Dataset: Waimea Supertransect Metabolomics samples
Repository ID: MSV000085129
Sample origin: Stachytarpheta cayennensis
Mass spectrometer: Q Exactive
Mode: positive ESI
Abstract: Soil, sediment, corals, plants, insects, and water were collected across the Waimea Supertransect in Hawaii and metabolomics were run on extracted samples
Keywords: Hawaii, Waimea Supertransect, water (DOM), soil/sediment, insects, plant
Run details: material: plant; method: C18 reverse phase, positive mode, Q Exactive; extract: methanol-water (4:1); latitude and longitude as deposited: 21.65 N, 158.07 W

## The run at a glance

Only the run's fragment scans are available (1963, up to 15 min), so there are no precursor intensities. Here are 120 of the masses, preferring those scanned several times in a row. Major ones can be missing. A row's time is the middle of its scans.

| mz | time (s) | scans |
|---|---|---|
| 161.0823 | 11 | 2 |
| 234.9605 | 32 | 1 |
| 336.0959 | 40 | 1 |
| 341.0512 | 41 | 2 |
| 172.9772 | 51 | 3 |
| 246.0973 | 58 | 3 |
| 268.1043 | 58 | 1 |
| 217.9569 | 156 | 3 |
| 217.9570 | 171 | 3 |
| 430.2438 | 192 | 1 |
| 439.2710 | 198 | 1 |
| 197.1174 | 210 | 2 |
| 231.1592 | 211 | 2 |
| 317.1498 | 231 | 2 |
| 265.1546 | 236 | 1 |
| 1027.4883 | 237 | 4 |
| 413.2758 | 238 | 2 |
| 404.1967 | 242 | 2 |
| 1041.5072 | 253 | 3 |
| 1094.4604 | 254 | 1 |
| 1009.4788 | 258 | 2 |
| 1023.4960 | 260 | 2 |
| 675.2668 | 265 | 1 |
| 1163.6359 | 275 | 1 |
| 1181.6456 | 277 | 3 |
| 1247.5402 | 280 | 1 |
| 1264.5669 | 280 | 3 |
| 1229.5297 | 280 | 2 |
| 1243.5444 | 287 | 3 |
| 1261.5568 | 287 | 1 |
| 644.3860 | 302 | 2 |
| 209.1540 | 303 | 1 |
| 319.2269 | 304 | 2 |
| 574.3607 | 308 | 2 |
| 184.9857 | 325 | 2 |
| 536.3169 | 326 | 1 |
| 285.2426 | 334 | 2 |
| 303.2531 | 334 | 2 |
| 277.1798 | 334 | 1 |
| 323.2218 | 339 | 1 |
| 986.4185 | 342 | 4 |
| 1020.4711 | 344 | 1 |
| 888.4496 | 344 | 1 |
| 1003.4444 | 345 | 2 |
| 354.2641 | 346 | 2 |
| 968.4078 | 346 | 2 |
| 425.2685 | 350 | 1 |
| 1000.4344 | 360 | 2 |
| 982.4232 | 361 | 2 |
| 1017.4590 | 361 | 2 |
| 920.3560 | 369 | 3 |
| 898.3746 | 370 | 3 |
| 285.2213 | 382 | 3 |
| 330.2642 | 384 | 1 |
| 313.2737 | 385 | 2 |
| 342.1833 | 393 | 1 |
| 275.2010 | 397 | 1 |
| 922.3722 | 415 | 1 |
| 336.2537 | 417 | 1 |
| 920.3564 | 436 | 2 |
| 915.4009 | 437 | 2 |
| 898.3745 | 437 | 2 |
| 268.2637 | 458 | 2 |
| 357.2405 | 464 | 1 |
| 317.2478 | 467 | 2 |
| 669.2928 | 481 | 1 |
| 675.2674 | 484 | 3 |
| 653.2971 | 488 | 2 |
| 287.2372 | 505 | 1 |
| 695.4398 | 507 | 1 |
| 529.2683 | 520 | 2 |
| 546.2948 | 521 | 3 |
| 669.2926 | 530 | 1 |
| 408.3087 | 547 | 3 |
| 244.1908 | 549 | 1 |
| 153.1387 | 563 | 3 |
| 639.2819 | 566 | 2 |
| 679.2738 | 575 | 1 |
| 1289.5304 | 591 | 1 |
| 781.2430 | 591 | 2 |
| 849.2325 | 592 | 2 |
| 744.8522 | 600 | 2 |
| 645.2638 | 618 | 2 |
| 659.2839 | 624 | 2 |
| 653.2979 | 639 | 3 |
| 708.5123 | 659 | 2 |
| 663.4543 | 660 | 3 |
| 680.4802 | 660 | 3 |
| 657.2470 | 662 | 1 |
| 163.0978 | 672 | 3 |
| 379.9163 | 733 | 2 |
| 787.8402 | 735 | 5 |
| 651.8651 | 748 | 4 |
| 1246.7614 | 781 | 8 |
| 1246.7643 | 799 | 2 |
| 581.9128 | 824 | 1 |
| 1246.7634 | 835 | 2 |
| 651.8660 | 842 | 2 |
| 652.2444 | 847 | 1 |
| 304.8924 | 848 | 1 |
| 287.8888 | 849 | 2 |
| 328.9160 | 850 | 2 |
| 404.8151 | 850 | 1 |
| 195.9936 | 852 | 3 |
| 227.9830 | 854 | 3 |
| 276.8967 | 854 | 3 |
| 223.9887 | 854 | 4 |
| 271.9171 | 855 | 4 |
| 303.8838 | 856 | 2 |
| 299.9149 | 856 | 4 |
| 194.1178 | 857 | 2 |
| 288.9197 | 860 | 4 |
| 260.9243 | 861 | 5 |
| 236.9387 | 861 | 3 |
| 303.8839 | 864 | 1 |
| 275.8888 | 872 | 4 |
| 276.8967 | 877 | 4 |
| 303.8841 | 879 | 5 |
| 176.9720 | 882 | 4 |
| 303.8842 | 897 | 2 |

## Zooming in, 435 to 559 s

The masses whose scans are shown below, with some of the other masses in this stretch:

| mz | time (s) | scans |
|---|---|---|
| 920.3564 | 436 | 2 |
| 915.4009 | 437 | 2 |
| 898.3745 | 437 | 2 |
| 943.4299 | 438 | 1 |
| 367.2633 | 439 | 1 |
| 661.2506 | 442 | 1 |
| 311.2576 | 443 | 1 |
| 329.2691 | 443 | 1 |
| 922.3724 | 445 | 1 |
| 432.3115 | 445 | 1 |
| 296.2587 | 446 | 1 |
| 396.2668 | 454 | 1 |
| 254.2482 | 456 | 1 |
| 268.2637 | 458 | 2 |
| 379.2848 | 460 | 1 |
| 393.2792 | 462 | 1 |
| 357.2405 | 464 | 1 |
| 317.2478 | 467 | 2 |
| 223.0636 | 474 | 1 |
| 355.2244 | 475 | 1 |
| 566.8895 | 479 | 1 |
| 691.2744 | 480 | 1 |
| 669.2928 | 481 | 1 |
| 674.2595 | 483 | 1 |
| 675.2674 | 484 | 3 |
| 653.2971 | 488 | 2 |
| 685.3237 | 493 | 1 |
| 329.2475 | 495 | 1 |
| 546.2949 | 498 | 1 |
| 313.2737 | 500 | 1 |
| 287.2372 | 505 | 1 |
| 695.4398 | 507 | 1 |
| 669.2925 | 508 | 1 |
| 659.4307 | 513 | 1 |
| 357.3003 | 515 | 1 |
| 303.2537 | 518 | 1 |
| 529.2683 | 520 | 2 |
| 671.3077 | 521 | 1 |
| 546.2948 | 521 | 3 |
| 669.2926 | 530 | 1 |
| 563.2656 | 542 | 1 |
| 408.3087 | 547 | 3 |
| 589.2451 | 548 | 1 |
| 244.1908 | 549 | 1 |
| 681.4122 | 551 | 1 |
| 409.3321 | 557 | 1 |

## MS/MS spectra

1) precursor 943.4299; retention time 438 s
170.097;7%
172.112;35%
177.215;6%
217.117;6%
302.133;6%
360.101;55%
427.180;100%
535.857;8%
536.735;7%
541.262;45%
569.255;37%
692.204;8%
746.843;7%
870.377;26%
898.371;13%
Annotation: No confident match or formula.

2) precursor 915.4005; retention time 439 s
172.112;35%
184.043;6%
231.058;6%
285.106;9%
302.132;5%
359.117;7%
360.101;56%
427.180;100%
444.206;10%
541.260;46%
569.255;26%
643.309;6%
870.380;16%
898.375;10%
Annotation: Losses from the precursor: CH3NO to 870.380.

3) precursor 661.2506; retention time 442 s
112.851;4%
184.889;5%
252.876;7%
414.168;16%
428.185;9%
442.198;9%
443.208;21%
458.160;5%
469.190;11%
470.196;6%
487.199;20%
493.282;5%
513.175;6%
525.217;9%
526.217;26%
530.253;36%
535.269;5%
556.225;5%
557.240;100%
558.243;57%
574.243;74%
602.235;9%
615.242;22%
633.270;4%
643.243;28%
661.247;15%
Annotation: Best ion formula, uncertain: C34H37N4O10+.

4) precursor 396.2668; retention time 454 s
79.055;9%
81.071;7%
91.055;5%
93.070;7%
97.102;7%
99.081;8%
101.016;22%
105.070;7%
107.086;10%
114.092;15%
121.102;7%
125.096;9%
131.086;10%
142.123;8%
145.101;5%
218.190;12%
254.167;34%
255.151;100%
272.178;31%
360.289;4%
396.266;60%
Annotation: [M+H]+ of C23H38ClNO2; best candidate, uncertain: 1E-pitiamide B, CCCC=CCCC(=O)NCCC(C)CC(=O)CCCCCC=CC=CCl. Likely class: Fatty Acyls.
Ranked candidates for C23H38ClNO2 [M+H]+:
  1E-pitiamide B, CCCC=CCCC(=O)NCCC(C)CC(=O)CCCCCC=CC=CCl 66%
  other 34%
Peaks:
  79.055: C6H7+
  81.071: C6H9+
  91.055: C7H7+
  93.070: C7H9+
  97.102: C7H13+
  99.081: C6H11O+
  101.016: C5H6Cl+
  105.070: C8H9+
  107.086: C8H11+
  114.092: C6H12NO+
  121.102: C9H13+
  125.096: C8H13O+
  131.086: C10H11+
  142.123: C8H16NO+
  145.101: C11H13+
  218.190: C15H24N+
  255.151: C15H24ClO+
  272.178: C15H27ClNO+
  396.266: precursor

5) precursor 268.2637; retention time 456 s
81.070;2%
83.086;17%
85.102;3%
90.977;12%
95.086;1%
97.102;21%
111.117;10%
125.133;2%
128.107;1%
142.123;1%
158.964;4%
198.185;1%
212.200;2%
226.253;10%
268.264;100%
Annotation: Likely formula C17H33NO ([M+H]+, ion C17H34NO+).
Peaks:
  81.070: C6H9+
  83.086: C6H11+
  85.102: C6H13+
  95.086: C7H11+
  97.102: C7H13+
  111.117: C8H15+
  125.133: C9H17+
  128.107: C7H14NO+
  142.123: C8H16NO+
  226.253: C15H32N+ (C2H2O lost)
  268.264: precursor

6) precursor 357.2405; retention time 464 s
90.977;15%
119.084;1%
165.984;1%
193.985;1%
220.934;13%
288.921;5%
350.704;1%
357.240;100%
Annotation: Best ion formula, uncertain: C21H34NaO3+. Another ion of the same compound would help confirm this.

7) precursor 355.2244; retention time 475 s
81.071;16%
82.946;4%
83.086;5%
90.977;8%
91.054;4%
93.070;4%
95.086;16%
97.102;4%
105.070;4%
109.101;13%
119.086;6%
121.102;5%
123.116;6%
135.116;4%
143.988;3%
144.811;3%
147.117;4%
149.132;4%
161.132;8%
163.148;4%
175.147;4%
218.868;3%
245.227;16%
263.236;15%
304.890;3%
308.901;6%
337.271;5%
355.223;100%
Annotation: Formula candidates: C21H32NaO3+ 0.09.

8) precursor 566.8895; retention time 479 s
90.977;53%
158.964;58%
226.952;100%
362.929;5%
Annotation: Likely salt cluster ion.

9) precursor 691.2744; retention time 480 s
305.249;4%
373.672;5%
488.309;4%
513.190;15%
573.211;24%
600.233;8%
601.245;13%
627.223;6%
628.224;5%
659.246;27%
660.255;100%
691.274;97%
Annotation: The ion is C37H40N4NaO8+. Another ion of the same compound would help confirm this.

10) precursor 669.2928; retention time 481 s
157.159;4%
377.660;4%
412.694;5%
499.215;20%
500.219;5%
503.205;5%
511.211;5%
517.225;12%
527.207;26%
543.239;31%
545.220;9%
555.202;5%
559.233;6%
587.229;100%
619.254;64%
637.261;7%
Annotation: Best ion formula, uncertain: C37H41N4O8+.
Peaks:
  157.159: C10H21O+
  499.215: C31H31O6+
  511.211: C27H31N2O8+
  527.207: C32H31O7+
  545.220: C32H33O8+
  555.202: C33H31O8+

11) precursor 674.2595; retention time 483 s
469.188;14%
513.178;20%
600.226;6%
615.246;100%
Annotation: Formula candidates: C35H41NNaO11+ 0.09.

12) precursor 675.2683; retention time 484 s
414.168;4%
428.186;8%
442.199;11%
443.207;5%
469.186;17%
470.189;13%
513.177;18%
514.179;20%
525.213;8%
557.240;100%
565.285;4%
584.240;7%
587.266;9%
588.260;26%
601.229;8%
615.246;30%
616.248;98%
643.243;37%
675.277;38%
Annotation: Best ion formula, uncertain: C35H39N4O10+.

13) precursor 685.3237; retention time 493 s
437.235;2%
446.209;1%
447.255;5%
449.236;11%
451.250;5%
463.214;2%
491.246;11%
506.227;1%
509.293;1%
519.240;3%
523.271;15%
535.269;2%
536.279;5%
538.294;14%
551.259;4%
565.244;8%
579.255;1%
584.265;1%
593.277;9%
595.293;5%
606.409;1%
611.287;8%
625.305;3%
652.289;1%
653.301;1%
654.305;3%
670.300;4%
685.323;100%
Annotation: Losses from the precursor: C2H4O2 to 625.305, C6H10O5 to 523.271.

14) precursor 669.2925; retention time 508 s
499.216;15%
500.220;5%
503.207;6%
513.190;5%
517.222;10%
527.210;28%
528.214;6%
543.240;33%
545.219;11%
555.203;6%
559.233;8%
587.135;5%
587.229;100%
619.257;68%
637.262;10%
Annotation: Best ion formula, uncertain: C37H41N4O8+. Likely class: Tetrapyrroles and derivatives.
Peaks:
  499.216: C34H29NO3+•
  527.210: C32H31O7+
  545.219: C32H33O8+
  619.257: C36H35N4O6+

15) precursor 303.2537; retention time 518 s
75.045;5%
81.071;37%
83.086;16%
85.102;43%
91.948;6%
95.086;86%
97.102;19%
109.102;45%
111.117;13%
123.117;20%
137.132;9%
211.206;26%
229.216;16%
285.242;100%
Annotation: Probably MG 14:0, C17H34O4, as [M+H]+.
Peaks:
  75.045: C3H7O2+
  81.071: C6H9+
  83.086: C6H11+
  85.102: C6H13+
  95.086: C7H11+
  97.102: C7H13+
  109.102: C8H13+
  111.117: C8H15+
  123.117: C9H15+
  137.132: C10H17+
  211.206: C14H27O+ (C3H8O3 lost)
  285.242: C17H33O3+ (H2O lost)

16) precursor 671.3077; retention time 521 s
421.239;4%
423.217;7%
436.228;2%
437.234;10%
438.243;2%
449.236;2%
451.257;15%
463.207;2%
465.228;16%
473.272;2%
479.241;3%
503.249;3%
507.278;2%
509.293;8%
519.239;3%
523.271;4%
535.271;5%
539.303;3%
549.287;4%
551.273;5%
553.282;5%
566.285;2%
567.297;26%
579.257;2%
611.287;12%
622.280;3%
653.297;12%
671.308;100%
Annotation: Formula candidates: C36H47O12+ 0.89. If right, neutral C36H46O12, [M+H]+. If C36H47O12+: fragments: 653.297 C36H45O11+, 611.287 C34H43O10+, 567.297 C33H43O8+, 553.282 C32H41O8+, 549.287 C33H41O7+, 539.303 C32H43O7+, 535.271 C32H39O7+, 523.271 C31H39O7+, 519.239 C31H35O7+, 509.293 C31H41O6+, 507.278 C31H39O6+, 503.249 C24H39O11+, 473.272 C31H37O4+, 465.228 C28H33O6+, 451.257 C21H39O10+, 437.234 C27H33O5+, 423.217 C26H31O5+, 421.239 C27H33O4+.

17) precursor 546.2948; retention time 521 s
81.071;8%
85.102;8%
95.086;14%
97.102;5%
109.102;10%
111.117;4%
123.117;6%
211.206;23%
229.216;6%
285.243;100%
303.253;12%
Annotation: A weak lead: SQMG 14:0, C23H44O11S, [M+NH4]+.
Peaks:
  81.071: C6H9+
  85.102: C6H13+
  95.086: C7H11+
  97.102: C7H13+
  109.102: C8H13+
  111.117: C8H15+
  123.117: C9H15+
  211.206: C14H27O+
  229.216: C14H29O2+
  285.243: C17H33O3+
  303.253: C17H35O4+

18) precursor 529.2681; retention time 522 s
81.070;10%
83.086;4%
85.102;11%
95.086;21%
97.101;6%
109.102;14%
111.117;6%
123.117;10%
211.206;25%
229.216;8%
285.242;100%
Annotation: Comes out with scan 17, and the two masses fit one molecule, C23H44O11S, as [M+NH4]+ there and [M+H]+ here. That would make the ion C23H45O11S+.

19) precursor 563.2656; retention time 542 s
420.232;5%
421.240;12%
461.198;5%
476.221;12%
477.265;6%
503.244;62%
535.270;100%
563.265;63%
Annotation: Best ion formula, uncertain: C34H35N4O4+. Likely class: Tetrapyrroles and derivatives.
Ranked candidates for C34H34N4O4 [M+H]+:
  C=CC1=C(C)c2cc3[nH]c(cc4nc(cc5[nH]c(cc1n2)c(C)c5CCC(=O)O)C(CCOC=O)=C4C)c(C)c3C=C 10%
  other 90%
Peaks:
  461.198: C29H25N4O2+
  476.221: C30H28N4O2+•
  503.244: C32H31N4O2+ (C2H4O2 lost)
  535.270: C33H35N4O3+ (CO lost)
  563.265: precursor

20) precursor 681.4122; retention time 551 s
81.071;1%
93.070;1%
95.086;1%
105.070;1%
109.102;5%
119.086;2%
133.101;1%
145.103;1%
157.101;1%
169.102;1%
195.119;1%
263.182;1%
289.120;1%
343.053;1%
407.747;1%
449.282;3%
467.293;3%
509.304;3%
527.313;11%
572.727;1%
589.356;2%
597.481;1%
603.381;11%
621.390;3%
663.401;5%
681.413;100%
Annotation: Likely formula C42H58O6 ([M+Na]+, ion C42H58NaO6+).
Peaks:
  81.071: C6H9+
  93.070: C7H9+
  95.086: C7H11+
  105.070: C8H9+
  109.102: C8H13+
  119.086: C9H11+
  133.101: C10H13+
  157.101: C12H13+
  169.102: C13H13+
  289.120: C18H18NaO2+
  449.282: C31H38NaO+
  467.293: C31H40NaO2+
  509.304: C33H42NaO3+
  527.313: C33H44NaO4+
  589.356: C37H49O6+ (C5H9Na lost)
  681.413: precursor

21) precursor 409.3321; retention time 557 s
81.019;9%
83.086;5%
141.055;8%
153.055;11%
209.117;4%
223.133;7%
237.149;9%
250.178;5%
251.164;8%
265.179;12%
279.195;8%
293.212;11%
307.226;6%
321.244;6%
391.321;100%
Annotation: Likely formula C25H44O4 ([M+H]+, ion C25H45O4+).

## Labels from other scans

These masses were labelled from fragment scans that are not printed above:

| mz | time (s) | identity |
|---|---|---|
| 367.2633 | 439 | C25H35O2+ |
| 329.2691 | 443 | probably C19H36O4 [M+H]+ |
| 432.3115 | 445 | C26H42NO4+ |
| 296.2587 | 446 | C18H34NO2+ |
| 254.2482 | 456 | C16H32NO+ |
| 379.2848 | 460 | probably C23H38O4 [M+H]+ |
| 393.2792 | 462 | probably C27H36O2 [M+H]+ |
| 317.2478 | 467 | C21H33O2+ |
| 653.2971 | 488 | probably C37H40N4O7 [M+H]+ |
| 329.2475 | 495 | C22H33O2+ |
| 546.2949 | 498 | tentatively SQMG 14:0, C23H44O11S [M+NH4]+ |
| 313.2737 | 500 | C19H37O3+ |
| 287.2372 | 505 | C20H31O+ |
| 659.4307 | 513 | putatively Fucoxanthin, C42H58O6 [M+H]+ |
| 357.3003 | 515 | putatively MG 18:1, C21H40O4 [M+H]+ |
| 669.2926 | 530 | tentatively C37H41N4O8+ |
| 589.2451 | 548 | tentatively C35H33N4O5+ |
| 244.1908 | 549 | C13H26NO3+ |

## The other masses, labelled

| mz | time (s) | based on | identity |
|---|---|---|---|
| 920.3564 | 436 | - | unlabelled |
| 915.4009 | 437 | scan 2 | unlabelled |
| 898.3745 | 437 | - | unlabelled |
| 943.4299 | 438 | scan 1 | unlabelled |
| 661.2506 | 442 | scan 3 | tentatively C34H37N4O10+ |
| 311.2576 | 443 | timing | probably [M+H-H2O]+ of the molecule that gives 329.2691 (C19H36O4) |
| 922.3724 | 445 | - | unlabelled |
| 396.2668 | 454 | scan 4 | tentatively 1E-pitiamide B, C23H38ClNO2 [M+H]+ |
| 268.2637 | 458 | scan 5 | probably C17H33NO [M+H]+ |
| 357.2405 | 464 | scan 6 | tentatively C21H34NaO3+ |
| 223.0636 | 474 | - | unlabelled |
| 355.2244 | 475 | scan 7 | unlabelled |
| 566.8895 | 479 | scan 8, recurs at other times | probably a salt cluster ion (perhaps background, or a peak's tail) |
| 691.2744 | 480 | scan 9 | probably C37H40N4NaO8+ |
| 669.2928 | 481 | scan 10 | tentatively C37H41N4O8+ |
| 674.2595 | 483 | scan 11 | unlabelled |
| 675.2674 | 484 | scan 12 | tentatively C35H39N4O10+ |
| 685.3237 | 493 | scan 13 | unlabelled |
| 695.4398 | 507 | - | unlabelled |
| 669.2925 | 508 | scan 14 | tentatively C37H41N4O8+ |
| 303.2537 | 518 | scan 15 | likely MG 14:0, C17H34O4 [M+H]+ |
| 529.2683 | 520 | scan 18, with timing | probably [M+H]+ of the molecule that gives 546.2948 (tentatively SQMG 14:0) |
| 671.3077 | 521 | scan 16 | unlabelled |
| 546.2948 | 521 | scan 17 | tentatively SQMG 14:0, C23H44O11S [M+NH4]+ |
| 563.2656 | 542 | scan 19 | tentatively C34H35N4O4+ |
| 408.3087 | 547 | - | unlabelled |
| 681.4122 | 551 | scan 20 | probably C42H58O6 [M+Na]+ |
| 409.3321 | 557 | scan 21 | probably C25H44O4 [M+H]+ |

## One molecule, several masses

- At 443 s, 2 masses probably come from one molecule, C19H36O4: 329.2691 [M+H]+ and 311.2576 [M+H-H2O]+.
- At 521 s, 2 masses probably come from one molecule, tentatively SQMG 14:0 (C23H44O11S): 546.2948 [M+NH4]+ and 529.2683 [M+H]+.